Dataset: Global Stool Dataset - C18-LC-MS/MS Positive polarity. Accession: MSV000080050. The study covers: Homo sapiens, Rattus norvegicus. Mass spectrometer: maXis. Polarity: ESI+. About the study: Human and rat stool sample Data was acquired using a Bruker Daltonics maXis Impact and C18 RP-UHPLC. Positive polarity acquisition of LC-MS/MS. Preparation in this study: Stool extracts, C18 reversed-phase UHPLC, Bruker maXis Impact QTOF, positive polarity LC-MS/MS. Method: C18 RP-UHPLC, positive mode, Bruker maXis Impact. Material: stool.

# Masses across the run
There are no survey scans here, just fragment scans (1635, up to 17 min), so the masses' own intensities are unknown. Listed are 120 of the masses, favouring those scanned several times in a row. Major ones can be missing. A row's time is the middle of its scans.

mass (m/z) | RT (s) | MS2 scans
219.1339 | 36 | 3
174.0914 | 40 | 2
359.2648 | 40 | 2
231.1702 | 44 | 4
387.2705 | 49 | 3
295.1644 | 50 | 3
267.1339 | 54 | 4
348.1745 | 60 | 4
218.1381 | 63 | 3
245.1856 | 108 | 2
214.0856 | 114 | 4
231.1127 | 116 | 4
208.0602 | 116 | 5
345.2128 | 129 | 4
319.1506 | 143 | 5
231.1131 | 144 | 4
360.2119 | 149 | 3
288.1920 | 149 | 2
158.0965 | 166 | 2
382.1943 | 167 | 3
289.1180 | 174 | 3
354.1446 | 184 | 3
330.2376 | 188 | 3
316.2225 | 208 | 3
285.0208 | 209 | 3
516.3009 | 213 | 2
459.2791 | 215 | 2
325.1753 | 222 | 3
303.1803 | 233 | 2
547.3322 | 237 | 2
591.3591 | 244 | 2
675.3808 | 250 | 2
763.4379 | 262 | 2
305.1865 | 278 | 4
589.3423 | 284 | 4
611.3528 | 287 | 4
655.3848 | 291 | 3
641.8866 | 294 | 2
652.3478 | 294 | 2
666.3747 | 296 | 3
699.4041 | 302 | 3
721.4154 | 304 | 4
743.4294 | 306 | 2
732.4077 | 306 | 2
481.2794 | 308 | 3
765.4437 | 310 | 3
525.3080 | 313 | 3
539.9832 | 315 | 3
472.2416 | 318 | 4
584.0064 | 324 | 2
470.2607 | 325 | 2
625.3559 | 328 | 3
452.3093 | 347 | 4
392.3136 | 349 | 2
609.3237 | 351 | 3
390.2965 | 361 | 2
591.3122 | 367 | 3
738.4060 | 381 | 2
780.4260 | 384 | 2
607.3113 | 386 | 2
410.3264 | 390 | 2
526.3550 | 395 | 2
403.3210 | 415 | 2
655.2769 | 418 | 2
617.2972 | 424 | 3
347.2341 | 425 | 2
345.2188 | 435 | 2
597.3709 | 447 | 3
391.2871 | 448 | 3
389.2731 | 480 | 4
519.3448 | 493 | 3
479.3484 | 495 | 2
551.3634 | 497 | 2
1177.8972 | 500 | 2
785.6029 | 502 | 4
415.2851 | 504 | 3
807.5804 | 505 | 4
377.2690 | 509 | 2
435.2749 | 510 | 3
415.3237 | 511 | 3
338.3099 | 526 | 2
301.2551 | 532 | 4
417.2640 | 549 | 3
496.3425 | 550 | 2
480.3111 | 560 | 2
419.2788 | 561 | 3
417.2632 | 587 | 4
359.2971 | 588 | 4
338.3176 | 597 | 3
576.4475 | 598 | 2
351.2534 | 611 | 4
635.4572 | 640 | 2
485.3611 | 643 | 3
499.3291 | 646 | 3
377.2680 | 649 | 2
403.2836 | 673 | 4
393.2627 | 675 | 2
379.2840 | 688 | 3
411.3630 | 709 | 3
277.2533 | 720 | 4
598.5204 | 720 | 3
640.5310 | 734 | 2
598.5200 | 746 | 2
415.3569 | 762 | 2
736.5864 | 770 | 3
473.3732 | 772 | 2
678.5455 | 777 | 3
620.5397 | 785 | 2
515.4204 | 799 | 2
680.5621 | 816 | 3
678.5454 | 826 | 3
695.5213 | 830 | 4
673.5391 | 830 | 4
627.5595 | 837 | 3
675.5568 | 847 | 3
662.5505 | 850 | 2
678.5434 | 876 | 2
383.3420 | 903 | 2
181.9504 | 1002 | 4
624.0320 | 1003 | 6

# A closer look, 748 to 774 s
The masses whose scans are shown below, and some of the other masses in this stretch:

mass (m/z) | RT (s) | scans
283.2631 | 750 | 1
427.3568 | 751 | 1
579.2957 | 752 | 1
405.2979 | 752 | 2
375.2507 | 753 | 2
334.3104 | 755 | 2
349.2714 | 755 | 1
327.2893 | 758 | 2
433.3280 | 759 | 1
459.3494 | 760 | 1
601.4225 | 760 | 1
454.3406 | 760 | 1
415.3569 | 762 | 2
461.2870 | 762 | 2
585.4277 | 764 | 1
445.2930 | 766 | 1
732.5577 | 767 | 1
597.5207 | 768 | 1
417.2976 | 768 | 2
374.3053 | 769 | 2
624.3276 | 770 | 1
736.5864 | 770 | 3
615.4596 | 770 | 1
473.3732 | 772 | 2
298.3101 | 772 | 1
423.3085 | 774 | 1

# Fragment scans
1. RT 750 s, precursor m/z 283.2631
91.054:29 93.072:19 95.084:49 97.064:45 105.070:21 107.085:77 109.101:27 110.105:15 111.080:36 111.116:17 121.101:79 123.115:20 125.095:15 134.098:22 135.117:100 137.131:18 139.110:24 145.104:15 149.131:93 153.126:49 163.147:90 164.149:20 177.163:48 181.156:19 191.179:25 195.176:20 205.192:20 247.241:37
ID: The ion is C18H35O2+. A better scan would help confirm this. Confidence 0.91.
Peak assignments: 91.054 = C7H7+; 93.072 = C7H9+; 97.064 = C6H9O+; 105.070 = C8H9+; 107.085 = C8H11+; 109.101 = C8H13+; 111.080 = C7H11O+; 111.116 = C8H15+; 121.101 = C9H13+; 125.095 = C8H13O+; 135.117 = C10H15+; 149.131 = C11H17+; 195.176 = C13H23O+ (C5H12O lost); 247.241 = C18H31+ (2 H2O lost)

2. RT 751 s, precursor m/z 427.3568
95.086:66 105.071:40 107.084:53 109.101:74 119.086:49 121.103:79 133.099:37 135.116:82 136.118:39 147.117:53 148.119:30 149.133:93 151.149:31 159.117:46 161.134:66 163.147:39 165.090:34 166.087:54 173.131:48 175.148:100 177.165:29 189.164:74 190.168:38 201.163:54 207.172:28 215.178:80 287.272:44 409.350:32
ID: Tentative composition C29H47O2+. Confidence 0.57.
Peak assignments: 95.086 = C7H11+; 105.071 = C8H9+; 107.084 = C8H11+; 109.101 = C8H13+; 119.086 = C9H11+; 121.103 = C9H13+; 135.116 = C10H15+; 147.117 = C11H15+; 149.133 = C11H17+; 151.149 = C11H19+; 159.117 = C12H15+; 161.134 = C12H17+; 173.131 = C13H17+; 175.148 = C13H19+; 177.165 = C13H21+; 189.164 = C14H21+; 201.163 = C15H21+; 215.178 = C16H23+; 287.272 = C21H35+; 409.350 = C29H45O+ (H2O lost)

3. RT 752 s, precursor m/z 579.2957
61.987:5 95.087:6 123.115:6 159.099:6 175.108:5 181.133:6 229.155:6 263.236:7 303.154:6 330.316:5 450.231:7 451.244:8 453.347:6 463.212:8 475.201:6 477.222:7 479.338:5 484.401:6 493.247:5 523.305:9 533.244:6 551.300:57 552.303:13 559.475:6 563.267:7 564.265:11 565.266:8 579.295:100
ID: Neutral losses: CO to 551.300. By mass alone: 95.087 C7H11+.

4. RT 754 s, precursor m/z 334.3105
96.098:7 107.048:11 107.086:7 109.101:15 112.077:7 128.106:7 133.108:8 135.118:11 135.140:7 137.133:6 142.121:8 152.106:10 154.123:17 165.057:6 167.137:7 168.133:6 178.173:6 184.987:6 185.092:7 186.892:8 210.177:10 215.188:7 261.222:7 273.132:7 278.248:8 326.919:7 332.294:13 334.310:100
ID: Tentative composition C22H40NO+. A better scan would help confirm this.

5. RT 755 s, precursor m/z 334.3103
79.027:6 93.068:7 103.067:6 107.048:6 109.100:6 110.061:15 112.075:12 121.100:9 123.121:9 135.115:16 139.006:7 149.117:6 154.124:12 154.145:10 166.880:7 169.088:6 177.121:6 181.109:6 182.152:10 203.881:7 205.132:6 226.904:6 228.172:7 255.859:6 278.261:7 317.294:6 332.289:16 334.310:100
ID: Tentative composition C22H40NO+. A better scan would help confirm this.

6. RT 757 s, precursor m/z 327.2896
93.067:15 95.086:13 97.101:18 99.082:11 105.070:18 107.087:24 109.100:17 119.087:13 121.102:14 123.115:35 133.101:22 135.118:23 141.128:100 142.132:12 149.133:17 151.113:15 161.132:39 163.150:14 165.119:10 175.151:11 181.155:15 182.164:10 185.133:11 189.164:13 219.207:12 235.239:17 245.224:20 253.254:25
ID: Likely formula C20H38O3 ([M+H]+, ion C20H39O3+). A better scan would help confirm this. Confidence 0.73.
Peak assignments: 95.086 = C7H11+; 97.101 = C7H13+; 99.082 = C6H11O+; 105.070 = C8H9+; 107.087 = C8H11+; 119.087 = C9H11+; 121.102 = C9H13+; 133.101 = C10H13+; 135.118 = C10H15+; 141.128 = C9H17O+; 149.133 = C11H17+; 151.113 = C10H15O+; 161.132 = C12H17+; 163.150 = C12H19+; 253.254 = C17H33O+ (C3H6O2 lost)

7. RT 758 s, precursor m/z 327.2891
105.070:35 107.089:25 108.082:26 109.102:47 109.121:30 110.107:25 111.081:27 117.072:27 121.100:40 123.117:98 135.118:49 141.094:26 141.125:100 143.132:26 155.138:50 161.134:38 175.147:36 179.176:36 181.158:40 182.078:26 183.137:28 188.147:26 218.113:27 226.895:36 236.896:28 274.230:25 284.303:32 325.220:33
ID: Tentative composition C20H39O3+. A better scan would help confirm this.

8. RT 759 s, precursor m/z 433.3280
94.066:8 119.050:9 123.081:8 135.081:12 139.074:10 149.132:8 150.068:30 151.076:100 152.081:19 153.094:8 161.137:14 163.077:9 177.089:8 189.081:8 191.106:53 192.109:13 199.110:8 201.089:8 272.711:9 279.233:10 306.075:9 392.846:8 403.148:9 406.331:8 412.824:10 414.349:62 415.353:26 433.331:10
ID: Tentative composition C27H45O4+. This spectrum alone may not be enough to confirm it. Confidence 0.59.
Chance of each structure for C27H44O4 [M+H]+: Gitogenin, CC1CCC2(OC1)OC1CC3C4CCC5CC(O)C(O)CC5(C)C4CCC3(C)C1C2C, p=0.21; 5beta-spirostan-1beta,3alpha-diol, CC1CCC2(OC1)OC1CC3C4CCC5CC(O)CC(O)C5(C)C4CCC3(C)C1C2C, p=0.05; Digalogenin, CC1CCC2(OC1)OC1C(O)C3C4CCC5CC(O)CCC5(C)C4CCC3(C)C1C2C, p=0.05; CC1CCC2(OC1)OC1CC3C4CCC5C(O)C(O)CCC5(C)C4CCC3(C)C1C2C, p=0.04; Chlorogenin, CC1CCC2(OC1)OC1CC3C4CC(O)C5CC(O)CCC5(C)C4CCC3(C)C1C2C, p=0.03; not listed, p=0.62
Peak assignments: 119.050 = C8H7O+; 123.081 = C8H11O+; 135.081 = C9H11O+; 149.132 = C11H17+; 151.076 = C9H11O2+; 163.077 = C10H11O2+; 191.106 = C12H15O2+; 279.233 = C18H31O2+; 433.331 = C27H45O4+ (precursor)

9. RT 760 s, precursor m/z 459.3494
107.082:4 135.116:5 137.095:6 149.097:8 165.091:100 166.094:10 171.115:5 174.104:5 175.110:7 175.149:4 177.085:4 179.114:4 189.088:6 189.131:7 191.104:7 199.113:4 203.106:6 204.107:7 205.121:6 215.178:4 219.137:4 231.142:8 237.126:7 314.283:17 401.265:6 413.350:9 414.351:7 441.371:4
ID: Tentative composition C29H47O4+. Confidence 0.57.
Peak assignments: 135.116 = C10H15+; 149.097 = C10H13O+; 165.091 = C10H13O2+; 175.149 = C13H19+; 199.113 = C14H15O+; 203.106 = C13H15O2+; 205.121 = C13H17O2+; 215.178 = C16H23+; 219.137 = C14H19O2+; 237.126 = C17H17O+

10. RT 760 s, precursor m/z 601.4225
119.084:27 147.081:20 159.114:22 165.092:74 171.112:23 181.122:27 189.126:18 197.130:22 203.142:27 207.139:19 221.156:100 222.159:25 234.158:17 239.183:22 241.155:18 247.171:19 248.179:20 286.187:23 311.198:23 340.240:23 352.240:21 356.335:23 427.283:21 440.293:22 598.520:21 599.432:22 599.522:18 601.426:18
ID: Tentative composition C40H57O4+. A better scan would help confirm this. Confidence 0.72.
Peak assignments: 119.084 = C9H11+; 147.081 = C10H11O+; 165.092 = C10H13O2+; 181.122 = C11H17O2+; 189.126 = C13H17O+; 203.142 = C14H19O+; 207.139 = C13H19O2+; 221.156 = C14H21O2+; 239.183 = C18H23+; 247.171 = C16H23O2+; 427.283 = C27H39O4+; 601.426 = C40H57O4+ (precursor)

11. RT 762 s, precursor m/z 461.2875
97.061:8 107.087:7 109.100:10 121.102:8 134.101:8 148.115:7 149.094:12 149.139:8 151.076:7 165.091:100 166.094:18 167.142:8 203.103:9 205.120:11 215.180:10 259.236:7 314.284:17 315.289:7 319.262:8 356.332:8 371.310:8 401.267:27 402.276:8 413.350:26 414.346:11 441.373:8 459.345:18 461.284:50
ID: Neutral losses: C2H4O2 to 401.267. By mass alone: 149.139 C5H17N4O+, 121.102 C9H13+, 107.087 C8H11+. Tentative formulas, best first: C22H41N2O8+, score 0.13.

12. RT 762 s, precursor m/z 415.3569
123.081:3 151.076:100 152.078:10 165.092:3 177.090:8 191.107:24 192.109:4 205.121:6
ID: Likely formula C28H46O2 ([M+H]+, ion C28H47O2+). Confidence 0.70.
Chance of each structure for C28H46O2 [M+H]+: CC(C)=CCCC(C)CCCC(C)CCCC1(C)CCc2cc(O)c(C)c(C)c2O1, p=0.28; CC(C)=CCCC(C)CCCC(C)CCCC1(C)CCc2c(C)c(O)cc(C)c2O1, p=0.13; not listed, p=0.59
Peak assignments: 151.076 = C9H11O2+; 177.090 = C11H13O2+; 191.107 = C12H15O2+; 205.121 = C13H17O2+

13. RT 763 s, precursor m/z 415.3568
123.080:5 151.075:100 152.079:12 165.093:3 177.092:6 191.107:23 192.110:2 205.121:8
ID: Tentative composition C28H47O2+. Confidence 0.87.
Chance of each structure for C28H46O2 [M+H]+: CC(C)=CCCC(C)CCCC(C)CCCC1(C)CCc2cc(O)c(C)c(C)c2O1, p=0.28; CC(C)=CCCC(C)CCCC(C)CCCC1(C)CCc2c(C)c(O)cc(C)c2O1, p=0.13; not listed, p=0.59
Peak assignments: 123.080 = C8H11O+; 151.075 = C9H11O2+; 177.092 = C11H13O2+; 191.107 = C12H15O2+; 205.121 = C13H17O2+

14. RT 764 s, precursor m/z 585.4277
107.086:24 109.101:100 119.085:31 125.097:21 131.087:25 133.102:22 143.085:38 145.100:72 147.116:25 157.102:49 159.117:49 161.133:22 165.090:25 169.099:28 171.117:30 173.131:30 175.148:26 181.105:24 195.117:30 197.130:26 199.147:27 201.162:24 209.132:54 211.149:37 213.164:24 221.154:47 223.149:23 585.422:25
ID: Likely formula C40H56O3 ([M+H]+, ion C40H57O3+). Confidence 0.79.
Chance of each structure for C40H56O3 [M+H]+: Antheraxanthin, CC(C=CC=C(C)C=CC1=C(C)CC(O)CC1(C)C)=CC=CC=C(C)C=CC=C(C)C=CC12OC1(C)CC(O)CC2(C)C, p=0.24; capsanthin, CC(C=CC=C(C)C=CC(=O)C1(C)CC(O)CC1(C)C)=CC=CC=C(C)C=CC=C(C)C=CC1=C(C)CC(O)CC1(C)C, p=0.21; CC(=O)CCCC(C)(C)C(=O)C=CC(C)=CC=CC(C)=CC=CC=C(C)C=CC=C(C)C=CC12OC1(C)CCCC2(C)C, p=0.04; not listed, p=0.51
Peak assignments: 107.086 = C8H11+; 109.101 = C8H13+; 119.085 = C9H11+; 125.097 = C8H13O+; 131.087 = C10H11+; 133.102 = C10H13+; 143.085 = C11H11+; 145.100 = C11H13+; 147.116 = C11H15+; 157.102 = C12H13+; 159.117 = C12H15+; 161.133 = C12H17+; 165.090 = C10H13O2+; 171.117 = C13H15+; 175.148 = C13H19+; 195.117 = C15H15+; 199.147 = C15H19+; 201.162 = C15H21+; 209.132 = C16H17+; 211.149 = C16H19+; 213.164 = C16H21+; 221.154 = C14H21O2+; 223.149 = C17H19+

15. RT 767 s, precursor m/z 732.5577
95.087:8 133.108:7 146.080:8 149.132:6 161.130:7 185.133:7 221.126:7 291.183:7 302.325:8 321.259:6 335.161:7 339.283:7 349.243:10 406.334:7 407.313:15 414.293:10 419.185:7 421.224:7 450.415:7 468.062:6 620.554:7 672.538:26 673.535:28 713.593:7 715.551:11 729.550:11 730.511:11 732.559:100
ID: Neutral losses: C2H4O2 to 672.538. By mass alone: 95.087 C7H11+.

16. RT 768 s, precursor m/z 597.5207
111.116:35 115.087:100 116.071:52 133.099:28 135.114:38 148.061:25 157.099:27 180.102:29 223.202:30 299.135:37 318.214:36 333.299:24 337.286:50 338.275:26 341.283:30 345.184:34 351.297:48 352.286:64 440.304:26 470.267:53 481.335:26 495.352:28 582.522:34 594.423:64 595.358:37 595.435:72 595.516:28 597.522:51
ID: Tentative composition C35H69N2O5+. A better scan would help confirm this.

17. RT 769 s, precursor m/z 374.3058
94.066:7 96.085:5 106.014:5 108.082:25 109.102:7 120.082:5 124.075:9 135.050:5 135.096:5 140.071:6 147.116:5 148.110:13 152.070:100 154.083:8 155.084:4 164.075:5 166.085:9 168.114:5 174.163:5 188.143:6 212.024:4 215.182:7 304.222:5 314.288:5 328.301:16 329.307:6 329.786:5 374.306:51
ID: Tentative composition C24H40NO2+. A better scan would help confirm this. Confidence 0.83.
Peak assignments: 94.066 = C6H8N+; 108.082 = C7H10N+; 109.102 = C8H13+; 120.082 = C8H10N+; 124.075 = C7H10NO+; 140.071 = C7H10NO2+; 147.116 = C11H15+; 152.070 = C8H10NO2+; 166.085 = C9H12NO2+; 188.143 = C13H18N+; 215.182 = C16H23+; 314.288 = C22H36N+ (C2H4O2 lost); 328.301 = C23H38N+ (CH2O2 lost); 374.306 = C24H40NO2+ (precursor)

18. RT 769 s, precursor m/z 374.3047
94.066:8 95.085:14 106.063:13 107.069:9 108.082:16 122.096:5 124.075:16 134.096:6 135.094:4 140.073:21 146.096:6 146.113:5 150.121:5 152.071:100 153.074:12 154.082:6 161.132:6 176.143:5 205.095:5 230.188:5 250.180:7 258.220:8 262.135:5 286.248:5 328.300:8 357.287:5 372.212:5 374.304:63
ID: Tentative composition C24H40NO2+. A better scan would help confirm this. Confidence 0.84.
Peak assignments: 94.066 = C6H8N+; 95.085 = C7H11+; 108.082 = C7H10N+; 122.096 = C8H12N+; 124.075 = C7H10NO+; 134.096 = C9H12N+; 140.073 = C7H10NO2+; 146.096 = C10H12N+; 152.071 = C8H10NO2+; 161.132 = C12H17+; 176.143 = C12H18N+; 250.180 = C15H24NO2+; 258.220 = C18H28N+; 328.300 = C23H38N+ (CH2O2 lost); 374.304 = C24H40NO2+ (precursor)

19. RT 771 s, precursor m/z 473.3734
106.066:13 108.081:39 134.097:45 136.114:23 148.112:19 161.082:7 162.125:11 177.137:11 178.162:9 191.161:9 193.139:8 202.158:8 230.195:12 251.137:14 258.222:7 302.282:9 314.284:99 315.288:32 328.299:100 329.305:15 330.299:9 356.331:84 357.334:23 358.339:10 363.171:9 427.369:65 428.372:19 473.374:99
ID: Neutral losses: CH2O2 to 427.369. By mass alone: 136.114 C9H14N+, 106.066 C7H8N+. Tentative formulas, best first: C29H49N2O3+, score 0.48.

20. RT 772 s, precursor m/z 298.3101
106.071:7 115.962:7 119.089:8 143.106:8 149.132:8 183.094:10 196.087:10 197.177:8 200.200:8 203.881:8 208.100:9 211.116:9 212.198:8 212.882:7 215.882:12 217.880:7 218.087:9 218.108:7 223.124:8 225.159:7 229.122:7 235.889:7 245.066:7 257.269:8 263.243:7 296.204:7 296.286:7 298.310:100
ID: Tentative composition C19H40NO+. A better scan would help confirm this.

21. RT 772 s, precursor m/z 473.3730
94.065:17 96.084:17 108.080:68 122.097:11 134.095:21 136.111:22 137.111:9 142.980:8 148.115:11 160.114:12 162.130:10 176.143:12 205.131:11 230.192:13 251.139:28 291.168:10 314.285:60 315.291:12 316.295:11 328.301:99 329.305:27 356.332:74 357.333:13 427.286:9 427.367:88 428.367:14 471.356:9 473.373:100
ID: Neutral losses: CH2O2 to 427.367. By mass alone: 122.097 C8H12N+. Tentative formulas, best first: C29H49N2O3+, score 0.48.

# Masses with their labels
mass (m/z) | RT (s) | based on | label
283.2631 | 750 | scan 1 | probably C18H35O2+
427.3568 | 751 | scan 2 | tentatively C29H47O2+
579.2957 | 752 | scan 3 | unassigned
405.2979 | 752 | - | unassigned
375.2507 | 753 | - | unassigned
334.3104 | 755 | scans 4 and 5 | tentatively C22H40NO+
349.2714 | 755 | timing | probably [M+Na]+ of the molecule that gives 327.2893 (C20H38O3)
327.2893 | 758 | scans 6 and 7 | probably C20H38O3 [M+H]+
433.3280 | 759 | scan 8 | tentatively C27H45O4+
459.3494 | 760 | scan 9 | tentatively C29H47O4+
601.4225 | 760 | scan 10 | tentatively C40H57O4+
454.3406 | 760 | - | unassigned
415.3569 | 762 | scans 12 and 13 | probably C28H46O2 [M+H]+
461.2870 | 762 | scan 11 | unassigned
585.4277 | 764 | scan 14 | probably C40H56O3 [M+H]+
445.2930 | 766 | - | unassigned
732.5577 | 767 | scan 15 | unassigned
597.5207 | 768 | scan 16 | tentatively C35H69N2O5+
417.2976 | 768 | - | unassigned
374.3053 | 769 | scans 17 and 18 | tentatively C24H40NO2+
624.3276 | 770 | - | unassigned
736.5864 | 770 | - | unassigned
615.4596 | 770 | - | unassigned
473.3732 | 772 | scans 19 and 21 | unassigned
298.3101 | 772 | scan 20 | tentatively C19H40NO+
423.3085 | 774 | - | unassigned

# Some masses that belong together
- At 758 s, 2 masses probably come from one molecule, C20H38O3: 327.2893 [M+H]+ and 349.2714 [M+Na]+.